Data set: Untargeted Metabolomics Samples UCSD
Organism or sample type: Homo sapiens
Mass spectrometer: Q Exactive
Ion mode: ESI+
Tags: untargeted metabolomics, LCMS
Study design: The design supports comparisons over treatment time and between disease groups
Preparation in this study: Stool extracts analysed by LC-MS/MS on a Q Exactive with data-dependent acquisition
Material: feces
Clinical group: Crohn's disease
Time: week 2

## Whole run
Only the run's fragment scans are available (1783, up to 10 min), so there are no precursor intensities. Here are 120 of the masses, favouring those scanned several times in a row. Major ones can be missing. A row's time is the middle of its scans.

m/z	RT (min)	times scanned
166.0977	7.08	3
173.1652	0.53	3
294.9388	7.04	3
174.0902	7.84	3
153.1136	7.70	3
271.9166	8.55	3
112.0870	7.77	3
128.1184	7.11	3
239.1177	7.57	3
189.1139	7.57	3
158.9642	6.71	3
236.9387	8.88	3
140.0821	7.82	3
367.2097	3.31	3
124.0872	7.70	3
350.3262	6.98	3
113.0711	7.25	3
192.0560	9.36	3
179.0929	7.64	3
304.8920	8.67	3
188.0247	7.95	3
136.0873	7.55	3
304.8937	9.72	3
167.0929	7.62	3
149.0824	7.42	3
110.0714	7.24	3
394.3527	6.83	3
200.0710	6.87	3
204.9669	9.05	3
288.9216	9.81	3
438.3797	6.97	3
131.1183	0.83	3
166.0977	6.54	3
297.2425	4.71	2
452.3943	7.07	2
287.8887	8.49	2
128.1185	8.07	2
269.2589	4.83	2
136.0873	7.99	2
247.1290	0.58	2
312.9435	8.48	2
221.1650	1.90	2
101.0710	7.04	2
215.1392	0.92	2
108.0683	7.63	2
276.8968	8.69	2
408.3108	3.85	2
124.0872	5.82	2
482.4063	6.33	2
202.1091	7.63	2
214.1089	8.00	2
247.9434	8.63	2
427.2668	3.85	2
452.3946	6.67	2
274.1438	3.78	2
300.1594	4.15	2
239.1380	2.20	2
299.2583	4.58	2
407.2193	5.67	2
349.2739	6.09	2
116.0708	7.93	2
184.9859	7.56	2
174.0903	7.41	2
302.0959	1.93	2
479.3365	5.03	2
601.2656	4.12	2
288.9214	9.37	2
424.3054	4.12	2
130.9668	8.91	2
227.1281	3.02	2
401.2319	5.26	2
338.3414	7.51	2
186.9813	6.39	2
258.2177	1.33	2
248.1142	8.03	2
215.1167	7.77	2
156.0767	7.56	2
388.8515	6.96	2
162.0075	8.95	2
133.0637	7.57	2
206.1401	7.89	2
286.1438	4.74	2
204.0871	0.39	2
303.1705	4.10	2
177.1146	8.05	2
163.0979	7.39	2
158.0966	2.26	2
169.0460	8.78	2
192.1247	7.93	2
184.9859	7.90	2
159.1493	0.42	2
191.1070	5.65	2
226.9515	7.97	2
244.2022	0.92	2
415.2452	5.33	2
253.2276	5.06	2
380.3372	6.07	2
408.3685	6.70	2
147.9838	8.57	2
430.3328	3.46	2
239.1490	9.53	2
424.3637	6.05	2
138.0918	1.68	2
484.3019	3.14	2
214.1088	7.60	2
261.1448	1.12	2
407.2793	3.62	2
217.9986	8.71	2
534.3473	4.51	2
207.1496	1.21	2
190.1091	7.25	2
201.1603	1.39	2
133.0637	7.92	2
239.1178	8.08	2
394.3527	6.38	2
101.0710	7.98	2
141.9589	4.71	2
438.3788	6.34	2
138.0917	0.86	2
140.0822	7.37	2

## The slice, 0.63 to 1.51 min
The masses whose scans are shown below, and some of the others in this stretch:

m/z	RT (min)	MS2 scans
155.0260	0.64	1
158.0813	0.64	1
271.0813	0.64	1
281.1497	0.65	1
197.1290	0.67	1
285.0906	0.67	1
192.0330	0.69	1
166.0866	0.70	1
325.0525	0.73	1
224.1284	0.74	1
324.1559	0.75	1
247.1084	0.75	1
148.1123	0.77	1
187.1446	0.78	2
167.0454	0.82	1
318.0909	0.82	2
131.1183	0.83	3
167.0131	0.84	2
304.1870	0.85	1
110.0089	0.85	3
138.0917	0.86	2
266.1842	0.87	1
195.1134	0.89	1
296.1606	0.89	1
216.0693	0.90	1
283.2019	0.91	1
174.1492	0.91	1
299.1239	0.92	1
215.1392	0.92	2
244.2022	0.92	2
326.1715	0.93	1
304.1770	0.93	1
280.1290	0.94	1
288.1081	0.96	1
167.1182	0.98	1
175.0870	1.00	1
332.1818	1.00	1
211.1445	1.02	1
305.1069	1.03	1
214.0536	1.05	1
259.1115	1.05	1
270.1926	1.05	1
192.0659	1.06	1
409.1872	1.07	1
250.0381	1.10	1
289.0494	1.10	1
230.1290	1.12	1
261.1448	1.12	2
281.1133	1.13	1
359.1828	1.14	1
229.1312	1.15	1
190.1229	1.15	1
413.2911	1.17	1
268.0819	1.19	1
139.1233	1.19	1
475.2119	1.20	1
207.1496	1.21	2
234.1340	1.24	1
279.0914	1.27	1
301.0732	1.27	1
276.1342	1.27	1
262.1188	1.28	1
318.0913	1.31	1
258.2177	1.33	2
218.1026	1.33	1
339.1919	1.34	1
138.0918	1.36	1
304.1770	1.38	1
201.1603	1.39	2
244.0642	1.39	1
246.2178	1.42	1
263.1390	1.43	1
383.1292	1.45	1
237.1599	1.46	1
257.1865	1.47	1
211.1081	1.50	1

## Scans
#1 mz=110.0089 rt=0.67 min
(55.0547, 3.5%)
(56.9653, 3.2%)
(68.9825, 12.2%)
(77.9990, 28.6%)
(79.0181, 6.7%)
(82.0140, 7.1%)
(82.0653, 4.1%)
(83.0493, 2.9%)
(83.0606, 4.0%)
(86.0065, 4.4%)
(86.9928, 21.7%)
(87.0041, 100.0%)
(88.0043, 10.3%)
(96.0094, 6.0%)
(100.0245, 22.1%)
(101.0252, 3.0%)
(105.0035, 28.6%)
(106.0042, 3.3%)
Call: Probably not a sample metabolite as such: magnesium adduct ion, MgC3H4NO2+. Estimated probability 0.94.

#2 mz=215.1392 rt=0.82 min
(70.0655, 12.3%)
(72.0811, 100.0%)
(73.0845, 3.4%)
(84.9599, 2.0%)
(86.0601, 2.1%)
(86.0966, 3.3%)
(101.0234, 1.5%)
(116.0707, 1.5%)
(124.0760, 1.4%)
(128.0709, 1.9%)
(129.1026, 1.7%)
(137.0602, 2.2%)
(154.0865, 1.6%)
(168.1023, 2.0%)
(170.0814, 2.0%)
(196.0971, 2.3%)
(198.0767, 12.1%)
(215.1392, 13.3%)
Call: Composition C10H19N2O3+; not identified further. May be an in-source fragment. Estimated probability 1.00.
Fragment ions: 70.0655: C4H8N+; 72.0811: C4H10N+; 215.1392: C10H19N2O3+ (precursor)

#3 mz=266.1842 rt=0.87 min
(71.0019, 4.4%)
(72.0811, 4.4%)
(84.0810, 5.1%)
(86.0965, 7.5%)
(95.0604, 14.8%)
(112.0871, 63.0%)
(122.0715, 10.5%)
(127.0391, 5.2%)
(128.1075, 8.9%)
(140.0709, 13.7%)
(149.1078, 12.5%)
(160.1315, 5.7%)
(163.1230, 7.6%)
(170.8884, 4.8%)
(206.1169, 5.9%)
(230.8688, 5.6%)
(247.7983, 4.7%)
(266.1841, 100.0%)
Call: Likely formula C12H25N3O2 ([M+Na]+, ion C12H25N3NaO2+). This ion alone may not settle the call. Estimated probability 0.92.
Fragment ions: 72.0811: C4H10N+; 84.0810: C5H10N+; 86.0965: C5H12N+; 95.0604: C5H7N2+; 112.0871: C5H10N3+; 122.0715: C6H8N3+; 128.1075: C7H14NO+; 140.0709: C7H10NO2+; 149.1078: C9H13N2+; 163.1230: C10H15N2+; 266.1841: C12H25N3NaO2+ (precursor)

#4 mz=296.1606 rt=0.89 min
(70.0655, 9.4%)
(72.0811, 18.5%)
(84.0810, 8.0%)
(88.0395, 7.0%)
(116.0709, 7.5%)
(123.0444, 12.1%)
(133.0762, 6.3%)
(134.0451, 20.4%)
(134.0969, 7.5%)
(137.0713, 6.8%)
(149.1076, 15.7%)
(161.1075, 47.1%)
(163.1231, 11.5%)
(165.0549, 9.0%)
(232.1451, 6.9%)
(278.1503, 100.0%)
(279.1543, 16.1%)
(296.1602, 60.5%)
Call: Likely formula C14H21N3O4 ([M+H]+, ion C14H22N3O4+). Estimated probability 0.79.
Fragment ions: 70.0655: C4H8N+; 72.0811: C4H10N+; 84.0810: C5H10N+; 88.0395: C3H6NO2+; 116.0709: C5H10NO2+; 123.0444: C7H7O2+; 133.0762: C8H9N2+; 134.0451: C4H8NO4+; 134.0969: C9H12N+; 137.0713: C7H9N2O+; 149.1076: C9H13N2+; 161.1075: C10H13N2+; 163.1231: C10H15N2+; 165.0549: C9H9O3+; 232.1451: C13H18N3O+ (CH2O2 + H2O lost); 278.1503: C14H20N3O3+ (H2O lost); 296.1602: C14H22N3O4+ (precursor)

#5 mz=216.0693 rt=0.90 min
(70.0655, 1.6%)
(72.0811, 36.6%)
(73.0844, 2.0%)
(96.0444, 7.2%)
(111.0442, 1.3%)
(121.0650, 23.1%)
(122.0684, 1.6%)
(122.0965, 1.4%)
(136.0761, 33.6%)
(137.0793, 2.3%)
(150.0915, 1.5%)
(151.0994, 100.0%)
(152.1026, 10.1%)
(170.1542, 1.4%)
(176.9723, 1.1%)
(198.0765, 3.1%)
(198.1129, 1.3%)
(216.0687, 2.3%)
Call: Likely formula C9H13NO3S ([M+H]+, ion C9H14NO3S+). Estimated probability 0.82.
Fragment ions: 72.0811: C4H10N+; 96.0444: C5H6NO+; 121.0650: C8H9O+ (CH5NO2S lost); 136.0761: C8H10NO+ (CH4O2S lost); 151.0994: C9H13NO+•; 216.0687: C9H14NO3S+ (precursor)
Structure candidates for C9H13NO3S [M+H]+, most likely first: (4-methoxy-3,5-dimethyl-2-pyridinyl)methanesulfinic acid, COc1c(C)cnc(CS(=O)O)c1C 0.10; other 0.90

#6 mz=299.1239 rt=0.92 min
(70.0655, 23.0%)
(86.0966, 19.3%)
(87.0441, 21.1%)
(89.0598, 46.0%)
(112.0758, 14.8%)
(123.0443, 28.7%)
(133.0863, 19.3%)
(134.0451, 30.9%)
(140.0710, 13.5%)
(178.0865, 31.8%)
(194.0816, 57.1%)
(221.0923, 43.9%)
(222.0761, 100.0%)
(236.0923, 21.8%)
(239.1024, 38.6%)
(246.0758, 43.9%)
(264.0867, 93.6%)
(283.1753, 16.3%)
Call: Tentative composition C13H19N2O6+. Estimated probability 0.74.
Fragment ions: 70.0655: C4H8N+; 86.0966: C5H12N+; 87.0441: C4H7O2+; 89.0598: C4H9O2+; 112.0758: C6H10NO+; 123.0443: C7H7O2+; 133.0863: C6H13O3+; 134.0451: C4H8NO4+; 140.0710: C7H10NO2+; 178.0865: C10H12NO2+; 194.0816: C10H12NO3+; 221.0923: C11H13N2O3+ (C2H6O3 lost); 222.0761: C11H12NO4+ (C2H7NO2 lost); 236.0923: C12H14NO4+ (CH5NO2 lost); 239.1024: C11H15N2O4+ (C2H4O2 lost); 246.0758: C13H12NO4+ (2 H2O + NH3 lost); 264.0867: C13H14NO5+ (H2O + NH3 lost)
Structure candidates for C13H15NO6 [M+NH4]+, most likely first: O=C(O)CCc1cc(O)c2n(c1=O)C(C(=O)O)CCC2 0.16; other 0.84

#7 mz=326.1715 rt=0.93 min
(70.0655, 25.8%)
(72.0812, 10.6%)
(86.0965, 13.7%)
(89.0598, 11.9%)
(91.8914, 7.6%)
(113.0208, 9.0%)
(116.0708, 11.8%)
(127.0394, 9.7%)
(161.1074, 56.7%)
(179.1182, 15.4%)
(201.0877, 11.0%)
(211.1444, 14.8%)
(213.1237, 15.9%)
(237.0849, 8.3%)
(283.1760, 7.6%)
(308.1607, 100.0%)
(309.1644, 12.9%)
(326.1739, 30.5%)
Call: Composition C15H24N3O5+; not identified further. Estimated probability 0.98.
Fragment ions: 70.0655: C4H8N+; 72.0812: C4H10N+; 86.0965: C5H12N+; 89.0598: C4H9O2+; 116.0708: C5H10NO2+; 127.0394: C6H7O3+; 161.1074: C10H13N2+; 179.1182: C10H15N2O+; 201.0877: C8H13N2O4+; 211.1444: C11H19N2O2+; 213.1237: C10H17N2O3+; 308.1607: C15H22N3O4+ (H2O lost); 326.1739: C15H24N3O5+ (precursor)
Structure candidates for C15H23N3O5 [M+H]+, most likely first: O=C(O)C1CCCN1C(=O)C1CCCN1C(=O)C1CC(O)CN1 0.14; other 0.86

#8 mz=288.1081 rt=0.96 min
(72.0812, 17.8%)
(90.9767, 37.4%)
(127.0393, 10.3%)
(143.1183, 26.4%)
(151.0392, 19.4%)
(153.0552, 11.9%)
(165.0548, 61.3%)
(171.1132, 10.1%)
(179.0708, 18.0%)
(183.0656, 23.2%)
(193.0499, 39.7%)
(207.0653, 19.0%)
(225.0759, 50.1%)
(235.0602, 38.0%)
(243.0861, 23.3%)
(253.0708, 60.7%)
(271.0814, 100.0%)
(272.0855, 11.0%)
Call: Composition C12H18NO7+; not identified further. Estimated probability 0.99.
Fragment ions: 127.0393: C6H7O3+; 151.0392: C8H7O3+; 153.0552: C8H9O3+; 165.0548: C9H9O3+; 179.0708: C10H11O3+; 183.0656: C9H11O4+; 193.0499: C10H9O4+; 207.0653: C11H11O4+; 225.0759: C11H13O5+ (CH5NO2 lost); 235.0602: C12H11O5+ (2 H2O + NH3 lost); 243.0861: C11H15O6+ (CH3NO lost); 253.0708: C12H13O6+ (H2O + NH3 lost); 271.0814: C12H15O7+ (NH3 lost)

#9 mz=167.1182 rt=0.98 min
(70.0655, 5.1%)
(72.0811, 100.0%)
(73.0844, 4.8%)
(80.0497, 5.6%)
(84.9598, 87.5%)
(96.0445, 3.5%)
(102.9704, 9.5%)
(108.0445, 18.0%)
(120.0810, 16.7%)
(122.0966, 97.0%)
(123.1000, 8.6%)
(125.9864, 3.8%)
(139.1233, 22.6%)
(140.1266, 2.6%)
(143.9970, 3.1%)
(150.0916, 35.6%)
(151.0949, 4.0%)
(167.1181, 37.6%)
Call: Composition C9H15N2O+; not identified further. Estimated probability 0.98.
Fragment ions: 70.0655: C4H8N+ (C5H7NO lost); 72.0811: C4H10N+ (C5H5NO lost); 80.0497: C5H6N+ (C4H9NO lost); 108.0445: C6H6NO+ (C3H9N lost); 120.0810: C8H10N+ (CH5NO lost); 122.0966: C8H12N+ (CH3NO lost); 139.1233: C8H15N2+ (CO lost); 150.0916: C9H12NO+ (NH3 lost); 167.1181: C9H15N2O+ (precursor)
Structure candidates for C9H14N2O [M+H]+, most likely first: NCCCCn1cccc1C=O (in silico) 0.12; NCCCCc1ccc(C=O)[nH]1 (in silico) 0.04; other 0.84

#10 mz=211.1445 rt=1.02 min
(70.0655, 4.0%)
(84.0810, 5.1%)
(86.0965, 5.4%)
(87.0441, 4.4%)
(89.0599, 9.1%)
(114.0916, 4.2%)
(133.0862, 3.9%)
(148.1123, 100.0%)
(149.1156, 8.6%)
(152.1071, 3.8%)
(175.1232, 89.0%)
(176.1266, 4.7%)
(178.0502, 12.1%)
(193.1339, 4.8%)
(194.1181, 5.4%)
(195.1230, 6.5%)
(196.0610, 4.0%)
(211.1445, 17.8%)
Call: Composition C11H19N2O2+; not identified further. May be an in-source fragment. Estimated probability 0.99.
Fragment ions: 84.0810: C5H10N+; 86.0965: C5H12N+; 87.0441: C4H7O2+; 114.0916: C6H12NO+ (C5H7NO lost); 148.1123: C10H14N+ (CH5NO2 lost); 175.1232: C11H15N2+ (2 H2O lost); 193.1339: C11H17N2O+ (H2O lost); 194.1181: C11H16NO2+ (NH3 lost); 211.1445: C11H19N2O2+ (precursor)

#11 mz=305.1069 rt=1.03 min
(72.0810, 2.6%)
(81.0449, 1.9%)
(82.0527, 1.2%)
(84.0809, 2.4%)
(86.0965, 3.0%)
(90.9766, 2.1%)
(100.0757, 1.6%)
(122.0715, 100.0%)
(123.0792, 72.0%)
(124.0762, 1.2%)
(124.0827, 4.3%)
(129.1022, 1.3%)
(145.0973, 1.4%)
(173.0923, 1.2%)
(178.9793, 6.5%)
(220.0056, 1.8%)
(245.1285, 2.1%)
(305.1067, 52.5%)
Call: Composition C14H17N4O2S+; not identified further. Estimated probability 0.96.
Fragment ions: 122.0715: C6H8N3+; 123.0792: C6H9N3+•; 305.1067: C14H17N4O2S+ (precursor)
Structure candidates for C14H17N4O2S [M]+, most likely first: Cc1ncc(C[n+]2csc(CCOC=C=O)c2C)c(N)n1 (in silico) 0.09; CC(=O)Nc1nc(C)ncc1C[n+]1csc(CC=O)c1C (in silico) 0.09; other 0.82

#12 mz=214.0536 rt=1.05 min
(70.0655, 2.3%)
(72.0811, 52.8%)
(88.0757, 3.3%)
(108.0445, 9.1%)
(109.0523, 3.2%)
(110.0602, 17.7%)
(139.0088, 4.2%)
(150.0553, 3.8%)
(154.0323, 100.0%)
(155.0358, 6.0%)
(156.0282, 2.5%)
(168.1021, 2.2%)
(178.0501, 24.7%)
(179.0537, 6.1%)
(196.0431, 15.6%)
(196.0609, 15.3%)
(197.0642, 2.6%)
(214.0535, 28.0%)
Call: Tentative composition C9H12NO3S+. Estimated probability 0.76.
Fragment ions: 108.0445: C6H6NO+; 110.0602: C6H8NO+; 154.0323: C7H8NOS+ (C2H4O2 lost); 178.0501: C9H8NO3+; 196.0431: C9H10NO2S+ (H2O lost); 214.0535: C9H12NO3S+ (precursor)

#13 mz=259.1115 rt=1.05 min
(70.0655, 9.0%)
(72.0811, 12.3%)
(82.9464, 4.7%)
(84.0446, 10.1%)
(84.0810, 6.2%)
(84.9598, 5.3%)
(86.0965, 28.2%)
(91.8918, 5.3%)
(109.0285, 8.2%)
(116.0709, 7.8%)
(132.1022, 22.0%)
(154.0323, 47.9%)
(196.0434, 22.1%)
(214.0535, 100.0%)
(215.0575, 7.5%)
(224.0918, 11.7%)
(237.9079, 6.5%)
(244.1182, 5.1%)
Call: Composition C11H19N2O3S+; not identified further. Estimated probability 0.98.
Fragment ions: 70.0655: C4H8N+; 72.0811: C4H10N+; 84.0446: C4H6NO+; 84.0810: C5H10N+; 86.0965: C5H12N+; 109.0285: C6H5O2+; 116.0709: C5H10NO2+; 132.1022: C6H14NO2+; 154.0323: C7H8NOS+; 196.0434: C9H10NO2S+; 214.0535: C9H12NO3S+ (C2H7N lost)

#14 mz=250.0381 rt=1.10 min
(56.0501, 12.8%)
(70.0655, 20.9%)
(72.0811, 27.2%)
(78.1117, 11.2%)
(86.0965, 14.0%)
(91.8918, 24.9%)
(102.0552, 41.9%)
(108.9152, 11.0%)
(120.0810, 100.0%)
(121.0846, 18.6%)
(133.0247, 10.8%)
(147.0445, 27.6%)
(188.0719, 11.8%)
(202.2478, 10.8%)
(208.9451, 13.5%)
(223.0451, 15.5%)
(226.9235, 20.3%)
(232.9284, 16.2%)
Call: By mass alone: 102.0552 C4H8NO2+, 72.0811 C4H10N+, 70.0655 C4H8N+, 56.0501 C3H6N+. Formula candidates: C8H12NO6S+, score 0.09. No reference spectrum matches.

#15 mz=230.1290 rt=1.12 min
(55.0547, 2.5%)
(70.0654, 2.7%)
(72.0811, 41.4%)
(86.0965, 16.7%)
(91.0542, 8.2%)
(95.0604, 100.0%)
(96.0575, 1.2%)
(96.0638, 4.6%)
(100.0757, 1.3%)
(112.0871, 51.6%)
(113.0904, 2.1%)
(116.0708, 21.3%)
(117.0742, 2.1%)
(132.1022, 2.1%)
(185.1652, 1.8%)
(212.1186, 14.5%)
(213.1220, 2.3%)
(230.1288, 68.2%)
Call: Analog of FA 9:4 amide of histamine; mass difference -14.0157, -CH2. Ion C13H16N3O+, neutral C13H15N3O. Most simply one CH2 fewer (demethylated form or lower homolog), position undetermined. The formula is firmer than the structure.
Fragment ions: 55.0547: C4H7+; 70.0654: C4H8N+; 72.0811: C4H10N+; 86.0965: C5H12N+; 91.0542: C7H7+; 95.0604: C5H7N2+; 112.0871: C5H10N3+; 212.1186: C13H14N3+ (H2O lost); 230.1288: C13H16N3O+ (precursor)

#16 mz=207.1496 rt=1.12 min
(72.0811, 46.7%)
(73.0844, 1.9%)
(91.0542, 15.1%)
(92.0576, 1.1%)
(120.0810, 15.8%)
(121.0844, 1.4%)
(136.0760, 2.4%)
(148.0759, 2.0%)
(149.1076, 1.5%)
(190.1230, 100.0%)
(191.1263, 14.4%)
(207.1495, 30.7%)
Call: Composition C12H19N2O+; not identified further. Estimated probability 1.00.
Fragment ions: 72.0811: C4H10N+; 91.0542: C7H7+; 120.0810: C8H10N+ (C4H9NO lost); 190.1230: C12H16NO+ (NH3 lost); 207.1495: C12H19N2O+ (precursor)

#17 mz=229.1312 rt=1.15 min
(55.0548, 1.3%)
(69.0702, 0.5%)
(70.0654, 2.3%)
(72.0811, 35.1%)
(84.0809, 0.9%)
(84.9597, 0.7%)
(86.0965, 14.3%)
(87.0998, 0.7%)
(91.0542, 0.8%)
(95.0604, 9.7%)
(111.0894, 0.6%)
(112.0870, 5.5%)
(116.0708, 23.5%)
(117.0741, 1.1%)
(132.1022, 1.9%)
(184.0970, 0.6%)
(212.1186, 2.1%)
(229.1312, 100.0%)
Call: Likely formula C12H18N2O ([M+Na]+, ion C12H18N2NaO+). This ion alone may not settle the call. Estimated probability 0.93.
Fragment ions: 70.0654: C4H8N+; 72.0811: C4H10N+; 86.0965: C5H12N+; 95.0604: C5H7N2+; 229.1312: C12H18N2NaO+ (precursor)

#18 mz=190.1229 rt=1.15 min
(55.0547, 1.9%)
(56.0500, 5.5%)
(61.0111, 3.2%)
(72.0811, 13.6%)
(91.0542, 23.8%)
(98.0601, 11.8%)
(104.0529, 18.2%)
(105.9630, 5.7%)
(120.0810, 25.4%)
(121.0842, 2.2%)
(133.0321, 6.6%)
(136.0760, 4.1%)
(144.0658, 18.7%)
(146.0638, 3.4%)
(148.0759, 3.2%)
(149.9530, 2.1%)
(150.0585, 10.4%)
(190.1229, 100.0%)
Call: Composition C12H16NO+; not identified further. This ion alone may not settle the call. Estimated probability 0.98.
Fragment ions: 55.0547: C4H7+; 56.0500: C3H6N+; 72.0811: C4H10N+; 91.0542: C7H7+ (C5H9NO lost); 98.0601: C5H8NO+ (C7H8 lost); 120.0810: C8H10N+ (C4H6O lost); 136.0760: C8H10NO+ (C4H6 lost); 148.0759: C9H10NO+ (C3H6 lost); 190.1229: C12H16NO+ (precursor)

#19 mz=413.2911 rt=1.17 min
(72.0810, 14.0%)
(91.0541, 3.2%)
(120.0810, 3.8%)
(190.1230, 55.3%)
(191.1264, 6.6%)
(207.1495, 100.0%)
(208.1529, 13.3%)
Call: Elutes with scan 17, and together they fit one molecule, C12H18N2O, as [M+Na]+ there and [2M+H]+ here. The ion is then C24H37N4O2+.
Fragment ions: 72.0810: C4H10N+; 190.1230: C12H16NO+; 207.1495: C12H19N2O+

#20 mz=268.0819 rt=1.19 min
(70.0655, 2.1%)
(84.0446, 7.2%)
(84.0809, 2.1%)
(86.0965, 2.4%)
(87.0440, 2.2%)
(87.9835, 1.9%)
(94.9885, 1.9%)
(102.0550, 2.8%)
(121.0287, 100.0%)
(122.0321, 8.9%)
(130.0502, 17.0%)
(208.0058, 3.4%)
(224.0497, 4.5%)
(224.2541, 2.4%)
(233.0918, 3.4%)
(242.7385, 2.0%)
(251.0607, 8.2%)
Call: Likely formula C12H13NO6 ([M+H]+, ion C12H14NO6+). Estimated probability 0.95.
Fragment ions: 84.0446: C4H6NO+; 121.0287: C7H5O2+; 130.0502: C5H8NO3+
Structure candidates for C12H13NO6 [M+H]+, most likely first: 2-[(2-hydroxybenzoyl)amino]pentanedioic acid, O=C(O)CCC(NC(=O)c1ccccc1O)C(=O)O 0.27; 2-[(4-hydroxybenzoyl)amino]pentanedioic acid, O=C(O)CCC(NC(=O)c1ccc(O)cc1)C(=O)O 0.07; other 0.66

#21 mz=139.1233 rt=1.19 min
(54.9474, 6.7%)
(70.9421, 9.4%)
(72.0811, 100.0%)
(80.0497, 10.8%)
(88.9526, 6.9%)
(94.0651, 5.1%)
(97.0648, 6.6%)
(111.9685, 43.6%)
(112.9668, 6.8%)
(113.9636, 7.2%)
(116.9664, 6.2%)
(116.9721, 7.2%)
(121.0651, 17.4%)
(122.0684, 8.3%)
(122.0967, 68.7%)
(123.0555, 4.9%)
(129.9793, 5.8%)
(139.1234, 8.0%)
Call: Likely formula C8H14N2 ([M+H]+, ion C8H15N2+). Estimated probability 0.90.
Fragment ions: 72.0811: C4H10N+ (C4H5N lost); 80.0497: C5H6N+ (C3H9N lost); 94.0651: C6H8N+ (C2H7N lost); 122.0967: C8H12N+ (NH3 lost); 139.1234: C8H15N2+ (precursor)
Structure candidates for C8H14N2 [M+H]+, most likely first: 4-pyrrol-1-ylbutan-1-amine, NCCCCn1cccc1 0.41; other 0.59

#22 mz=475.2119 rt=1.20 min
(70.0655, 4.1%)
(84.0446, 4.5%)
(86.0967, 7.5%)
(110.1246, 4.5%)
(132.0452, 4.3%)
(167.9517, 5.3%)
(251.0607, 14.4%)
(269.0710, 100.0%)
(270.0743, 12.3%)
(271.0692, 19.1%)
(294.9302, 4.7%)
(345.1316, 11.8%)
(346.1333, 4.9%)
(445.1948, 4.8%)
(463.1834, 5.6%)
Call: By mass alone: 86.0967 C5H12N+. Formula candidates: C21H35N2O8S+, score 0.17. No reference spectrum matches.

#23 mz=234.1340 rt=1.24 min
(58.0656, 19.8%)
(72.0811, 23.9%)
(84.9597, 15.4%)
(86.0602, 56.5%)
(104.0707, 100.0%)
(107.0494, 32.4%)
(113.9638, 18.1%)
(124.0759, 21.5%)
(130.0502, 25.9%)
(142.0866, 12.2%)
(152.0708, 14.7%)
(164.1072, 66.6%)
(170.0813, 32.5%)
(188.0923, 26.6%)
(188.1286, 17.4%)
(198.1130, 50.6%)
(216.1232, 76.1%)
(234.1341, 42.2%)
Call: Likely formula C10H19NO5 ([M+H]+, ion C10H20NO5+). Estimated probability 0.99.
Fragment ions: 58.0656: C3H8N+; 72.0811: C4H10N+; 86.0602: C4H8NO+; 104.0707: C4H10NO2+; 107.0494: C7H7O+; 124.0759: C7H10NO+; 130.0502: C5H8NO3+; 142.0866: C7H12NO2+ (C3H8O3 lost); 152.0708: C8H10NO2+; 170.0813: C8H12NO3+; 188.0923: C8H14NO4+ (C2H6O lost); 188.1286: C9H18NO3+ (CH2O2 lost); 198.1130: C10H16NO3+ (2 H2O lost); 216.1232: C10H18NO4+ (H2O lost); 234.1341: C10H20NO5+ (precursor)
Structure candidates for C10H19NO5 [M+H]+, most likely first: CC(CNC(=O)C(O)C(C)(C)CO)C(=O)O 0.45; Hopantenic acid, CC(C)(CO)C(O)C(=O)NCCCC(=O)O 0.32; other 0.23

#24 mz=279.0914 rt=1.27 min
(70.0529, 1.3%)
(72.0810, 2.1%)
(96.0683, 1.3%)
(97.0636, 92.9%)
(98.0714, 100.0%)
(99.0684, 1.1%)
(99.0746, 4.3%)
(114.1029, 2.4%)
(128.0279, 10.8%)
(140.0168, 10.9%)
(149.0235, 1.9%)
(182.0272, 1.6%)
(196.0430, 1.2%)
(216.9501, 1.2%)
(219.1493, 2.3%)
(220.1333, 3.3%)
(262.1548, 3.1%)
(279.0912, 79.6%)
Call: Tentative composition C12H15N4O2S+. Estimated probability 0.76.
Fragment ions: 98.0714: C4H8N3+; 128.0279: C4H6N3S+; 140.0168: C6H6NOS+; 279.0912: C12H15N4O2S+ (precursor)

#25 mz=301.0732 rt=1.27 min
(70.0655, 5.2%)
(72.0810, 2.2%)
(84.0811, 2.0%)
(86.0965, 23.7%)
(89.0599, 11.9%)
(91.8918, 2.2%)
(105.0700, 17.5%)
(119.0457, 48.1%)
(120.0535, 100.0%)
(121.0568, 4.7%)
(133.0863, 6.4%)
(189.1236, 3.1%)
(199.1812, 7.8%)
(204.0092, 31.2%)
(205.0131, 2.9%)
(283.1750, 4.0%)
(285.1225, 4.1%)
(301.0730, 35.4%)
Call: Tentative composition C12H14N4NaO2S+. This ion alone may not settle the call. Estimated probability 0.75.
Fragment ions: 70.0655: C4H8N+; 105.0700: C8H9+; 120.0535: C4H7N3Na+; 204.0092: C8H7NNaO2S+ (C4H7N3 lost); 301.0730: C12H14N4NaO2S+ (precursor)

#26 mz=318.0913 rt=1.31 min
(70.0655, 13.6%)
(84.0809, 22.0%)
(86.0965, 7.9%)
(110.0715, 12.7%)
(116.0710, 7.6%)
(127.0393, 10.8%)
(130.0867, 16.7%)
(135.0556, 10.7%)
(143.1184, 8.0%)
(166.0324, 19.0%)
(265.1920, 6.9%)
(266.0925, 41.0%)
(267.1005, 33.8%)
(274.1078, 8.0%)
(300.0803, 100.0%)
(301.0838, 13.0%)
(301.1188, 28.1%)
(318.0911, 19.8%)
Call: Formula C15H15N3O3S ([M+H]+), rings plus double bonds: 10. No structure assigned.
Fragment ions: 70.0655: C4H8N+; 84.0809: C5H10N+; 110.0715: C5H8N3+; 116.0710: C5H10NO2+; 127.0393: C6H7O3+; 135.0556: C7H7N2O+; 166.0324: C8H8NOS+; 266.0925: C15H12N3O2+; 267.1005: C15H13N3O2+•; 300.0803: C15H14N3O2S+ (H2O lost); 318.0911: C15H16N3O3S+ (precursor)

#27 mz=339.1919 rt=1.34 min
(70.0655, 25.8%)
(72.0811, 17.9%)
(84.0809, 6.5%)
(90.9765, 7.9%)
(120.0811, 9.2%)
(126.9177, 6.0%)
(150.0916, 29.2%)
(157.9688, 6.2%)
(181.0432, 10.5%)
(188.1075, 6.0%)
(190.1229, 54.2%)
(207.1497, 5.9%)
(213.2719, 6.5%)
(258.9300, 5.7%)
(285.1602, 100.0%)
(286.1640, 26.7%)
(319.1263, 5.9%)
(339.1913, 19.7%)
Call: Mass differences fit 3 H2O to 285.1602. Formula candidates: C17H27N2O5+, score 0.66. If C17H27N2O5+: peaks explained: 285.1602 C17H21N2O2+, 207.1497 C12H19N2O+, 190.1229 C12H16NO+, 188.1075 C12H14NO+, 150.0916 C9H12NO+, 120.0811 C8H10N+, 84.0809 C5H10N+, 72.0811 C4H10N+, 70.0655 C4H8N+. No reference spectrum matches.

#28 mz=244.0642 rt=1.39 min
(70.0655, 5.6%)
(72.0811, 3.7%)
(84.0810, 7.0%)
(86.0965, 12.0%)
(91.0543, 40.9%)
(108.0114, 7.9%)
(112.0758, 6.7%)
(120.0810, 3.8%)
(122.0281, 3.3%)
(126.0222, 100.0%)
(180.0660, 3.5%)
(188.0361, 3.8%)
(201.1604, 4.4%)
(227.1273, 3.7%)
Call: [M+H]+ of C10H13NO4S; best candidate, uncertain: phenylacetyltaurine, O=C(Cc1ccccc1)NCCS(=O)(=O)O. Estimated probability 0.66.
Fragment ions: 70.0655: C4H8N+; 84.0810: C5H10N+; 91.0543: C7H7+; 108.0114: C2H6NO2S+; 112.0758: C6H10NO+; 126.0222: C2H8NO3S+
Structure candidates for C10H13NO4S [M+H]+, most likely first: phenylacetyltaurine, O=C(Cc1ccccc1)NCCS(=O)(=O)O 0.66; other 0.34

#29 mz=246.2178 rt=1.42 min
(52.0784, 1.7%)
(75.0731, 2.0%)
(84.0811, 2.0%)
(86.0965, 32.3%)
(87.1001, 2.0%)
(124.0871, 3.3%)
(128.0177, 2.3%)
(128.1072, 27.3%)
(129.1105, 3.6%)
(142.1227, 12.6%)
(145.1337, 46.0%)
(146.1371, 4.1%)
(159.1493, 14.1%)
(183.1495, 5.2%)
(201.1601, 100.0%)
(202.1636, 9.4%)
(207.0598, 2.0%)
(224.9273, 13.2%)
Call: Composition C12H28N3O2+; not identified further. Estimated probability 1.00.
Fragment ions: 86.0965: C5H12N+; 128.1072: C7H14NO+; 142.1227: C8H16NO+; 145.1337: C7H17N2O+; 159.1493: C8H19N2O+ (C4H9NO lost); 183.1495: C10H19N2O+; 201.1601: C10H21N2O2+ (C2H7N lost)

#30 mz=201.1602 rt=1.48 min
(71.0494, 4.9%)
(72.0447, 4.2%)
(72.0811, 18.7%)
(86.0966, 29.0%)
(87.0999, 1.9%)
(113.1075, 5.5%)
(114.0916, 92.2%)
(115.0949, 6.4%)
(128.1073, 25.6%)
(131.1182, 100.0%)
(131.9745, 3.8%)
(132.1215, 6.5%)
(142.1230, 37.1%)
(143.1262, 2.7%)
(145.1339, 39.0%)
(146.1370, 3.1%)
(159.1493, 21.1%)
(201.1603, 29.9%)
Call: Likely formula C10H20N2O2 ([M+H]+, ion C10H21N2O2+). Estimated probability 0.99.
Fragment ions: 71.0494: C4H7O+; 72.0447: C3H6NO+; 72.0811: C4H10N+; 86.0966: C5H12N+; 113.1075: C6H13N2+ (C4H8O2 lost); 114.0916: C6H12NO+ (C4H9NO lost); 128.1073: C7H14NO+ (C3H7NO lost); 131.1182: C6H15N2O+ (C4H6O lost); 142.1230: C8H16NO+ (C2H5NO lost); 145.1339: C7H17N2O+ (C3H4O lost); 159.1493: C8H19N2O+ (C2H2O lost); 201.1603: C10H21N2O2+ (precursor)

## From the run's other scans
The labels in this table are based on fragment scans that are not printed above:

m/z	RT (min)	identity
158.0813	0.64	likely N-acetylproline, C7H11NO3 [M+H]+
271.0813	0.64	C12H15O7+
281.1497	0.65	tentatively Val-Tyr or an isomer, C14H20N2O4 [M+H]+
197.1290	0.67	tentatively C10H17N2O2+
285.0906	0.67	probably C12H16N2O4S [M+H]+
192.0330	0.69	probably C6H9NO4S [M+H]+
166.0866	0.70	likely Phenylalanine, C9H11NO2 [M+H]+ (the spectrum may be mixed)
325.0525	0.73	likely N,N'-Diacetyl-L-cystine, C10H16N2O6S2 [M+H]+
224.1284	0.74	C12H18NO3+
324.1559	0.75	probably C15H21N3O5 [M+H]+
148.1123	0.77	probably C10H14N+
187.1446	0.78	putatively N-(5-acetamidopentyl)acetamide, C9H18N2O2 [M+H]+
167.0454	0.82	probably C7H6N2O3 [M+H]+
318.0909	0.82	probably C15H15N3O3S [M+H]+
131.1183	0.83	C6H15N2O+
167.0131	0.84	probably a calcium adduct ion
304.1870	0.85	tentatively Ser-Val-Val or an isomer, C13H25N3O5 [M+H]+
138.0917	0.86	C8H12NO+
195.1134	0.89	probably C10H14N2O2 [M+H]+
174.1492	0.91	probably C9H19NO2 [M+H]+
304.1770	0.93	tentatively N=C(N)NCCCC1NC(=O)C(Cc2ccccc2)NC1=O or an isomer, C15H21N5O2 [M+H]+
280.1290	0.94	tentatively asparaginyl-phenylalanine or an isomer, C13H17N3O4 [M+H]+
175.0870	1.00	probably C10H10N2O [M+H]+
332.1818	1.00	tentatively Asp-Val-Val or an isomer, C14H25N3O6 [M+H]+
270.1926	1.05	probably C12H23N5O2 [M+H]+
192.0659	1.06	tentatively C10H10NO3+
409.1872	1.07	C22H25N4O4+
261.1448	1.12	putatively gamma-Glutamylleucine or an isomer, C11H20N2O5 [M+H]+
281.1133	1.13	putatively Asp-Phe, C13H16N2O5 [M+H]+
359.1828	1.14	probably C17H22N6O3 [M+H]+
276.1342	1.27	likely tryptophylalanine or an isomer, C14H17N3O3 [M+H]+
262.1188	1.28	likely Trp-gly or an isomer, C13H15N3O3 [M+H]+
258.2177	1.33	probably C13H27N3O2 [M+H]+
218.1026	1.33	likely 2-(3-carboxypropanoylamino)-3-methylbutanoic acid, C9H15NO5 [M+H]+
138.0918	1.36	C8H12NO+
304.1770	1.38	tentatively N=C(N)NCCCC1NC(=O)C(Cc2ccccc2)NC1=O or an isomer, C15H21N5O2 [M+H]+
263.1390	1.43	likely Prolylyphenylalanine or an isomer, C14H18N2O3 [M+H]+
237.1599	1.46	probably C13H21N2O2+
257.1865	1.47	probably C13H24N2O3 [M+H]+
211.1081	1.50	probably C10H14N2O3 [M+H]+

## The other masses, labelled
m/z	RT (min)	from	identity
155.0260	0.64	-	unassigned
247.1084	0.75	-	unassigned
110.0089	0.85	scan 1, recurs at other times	probably a magnesium adduct ion (perhaps background, or a peak's tail)
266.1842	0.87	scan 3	probably C12H25N3O2 [M+Na]+
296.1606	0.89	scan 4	probably C14H21N3O4 [M+H]+
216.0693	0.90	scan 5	probably C9H13NO3S [M+H]+
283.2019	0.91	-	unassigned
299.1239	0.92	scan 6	tentatively C13H19N2O6+
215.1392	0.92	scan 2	C10H19N2O3+
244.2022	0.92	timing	probably [M+H]+ of the molecule that gives 266.1842 (C12H25N3O2)
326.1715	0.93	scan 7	C15H24N3O5+
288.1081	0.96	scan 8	C12H18NO7+
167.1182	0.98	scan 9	C9H15N2O+
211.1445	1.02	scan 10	C11H19N2O2+
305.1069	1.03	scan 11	C14H17N4O2S+
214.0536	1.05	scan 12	tentatively C9H12NO3S+
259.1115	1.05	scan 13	C11H19N2O3S+
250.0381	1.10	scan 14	unassigned
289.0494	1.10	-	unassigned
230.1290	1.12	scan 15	C13H16N3O+
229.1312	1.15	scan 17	probably C12H18N2O [M+Na]+
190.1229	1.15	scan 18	probably C12H16NO+
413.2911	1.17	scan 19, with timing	probably [2M+H]+ of the molecule that gives 229.1312 (C12H18N2O)
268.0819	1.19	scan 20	probably C12H13NO6 [M+H]+
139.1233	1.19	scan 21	probably C8H14N2 [M+H]+
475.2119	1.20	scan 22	unassigned
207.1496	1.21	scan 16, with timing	probably [M+H]+ of the molecule that gives 229.1312 (C12H18N2O)
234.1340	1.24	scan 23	probably C10H19NO5 [M+H]+
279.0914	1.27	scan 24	tentatively C12H15N4O2S+
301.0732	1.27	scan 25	tentatively C12H14N4NaO2S+
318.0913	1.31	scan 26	probably C15H15N3O3S [M+H]+
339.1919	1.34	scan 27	unassigned
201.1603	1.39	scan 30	probably C10H20N2O2 [M+H]+
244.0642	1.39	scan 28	tentatively phenylacetyltaurine, C10H13NO4S [M+H]+
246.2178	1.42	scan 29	C12H28N3O2+
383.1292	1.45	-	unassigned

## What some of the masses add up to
- At 0.87 min, 2 masses probably come from one molecule, C12H25N3O2: 266.1842 [M+Na]+ and 244.2022 [M+H]+.
- At 1.15 min, 3 masses probably come from one molecule, C12H18N2O: 229.1312 [M+Na]+, 207.1496 [M+H]+ and 413.2911 [2M+H]+.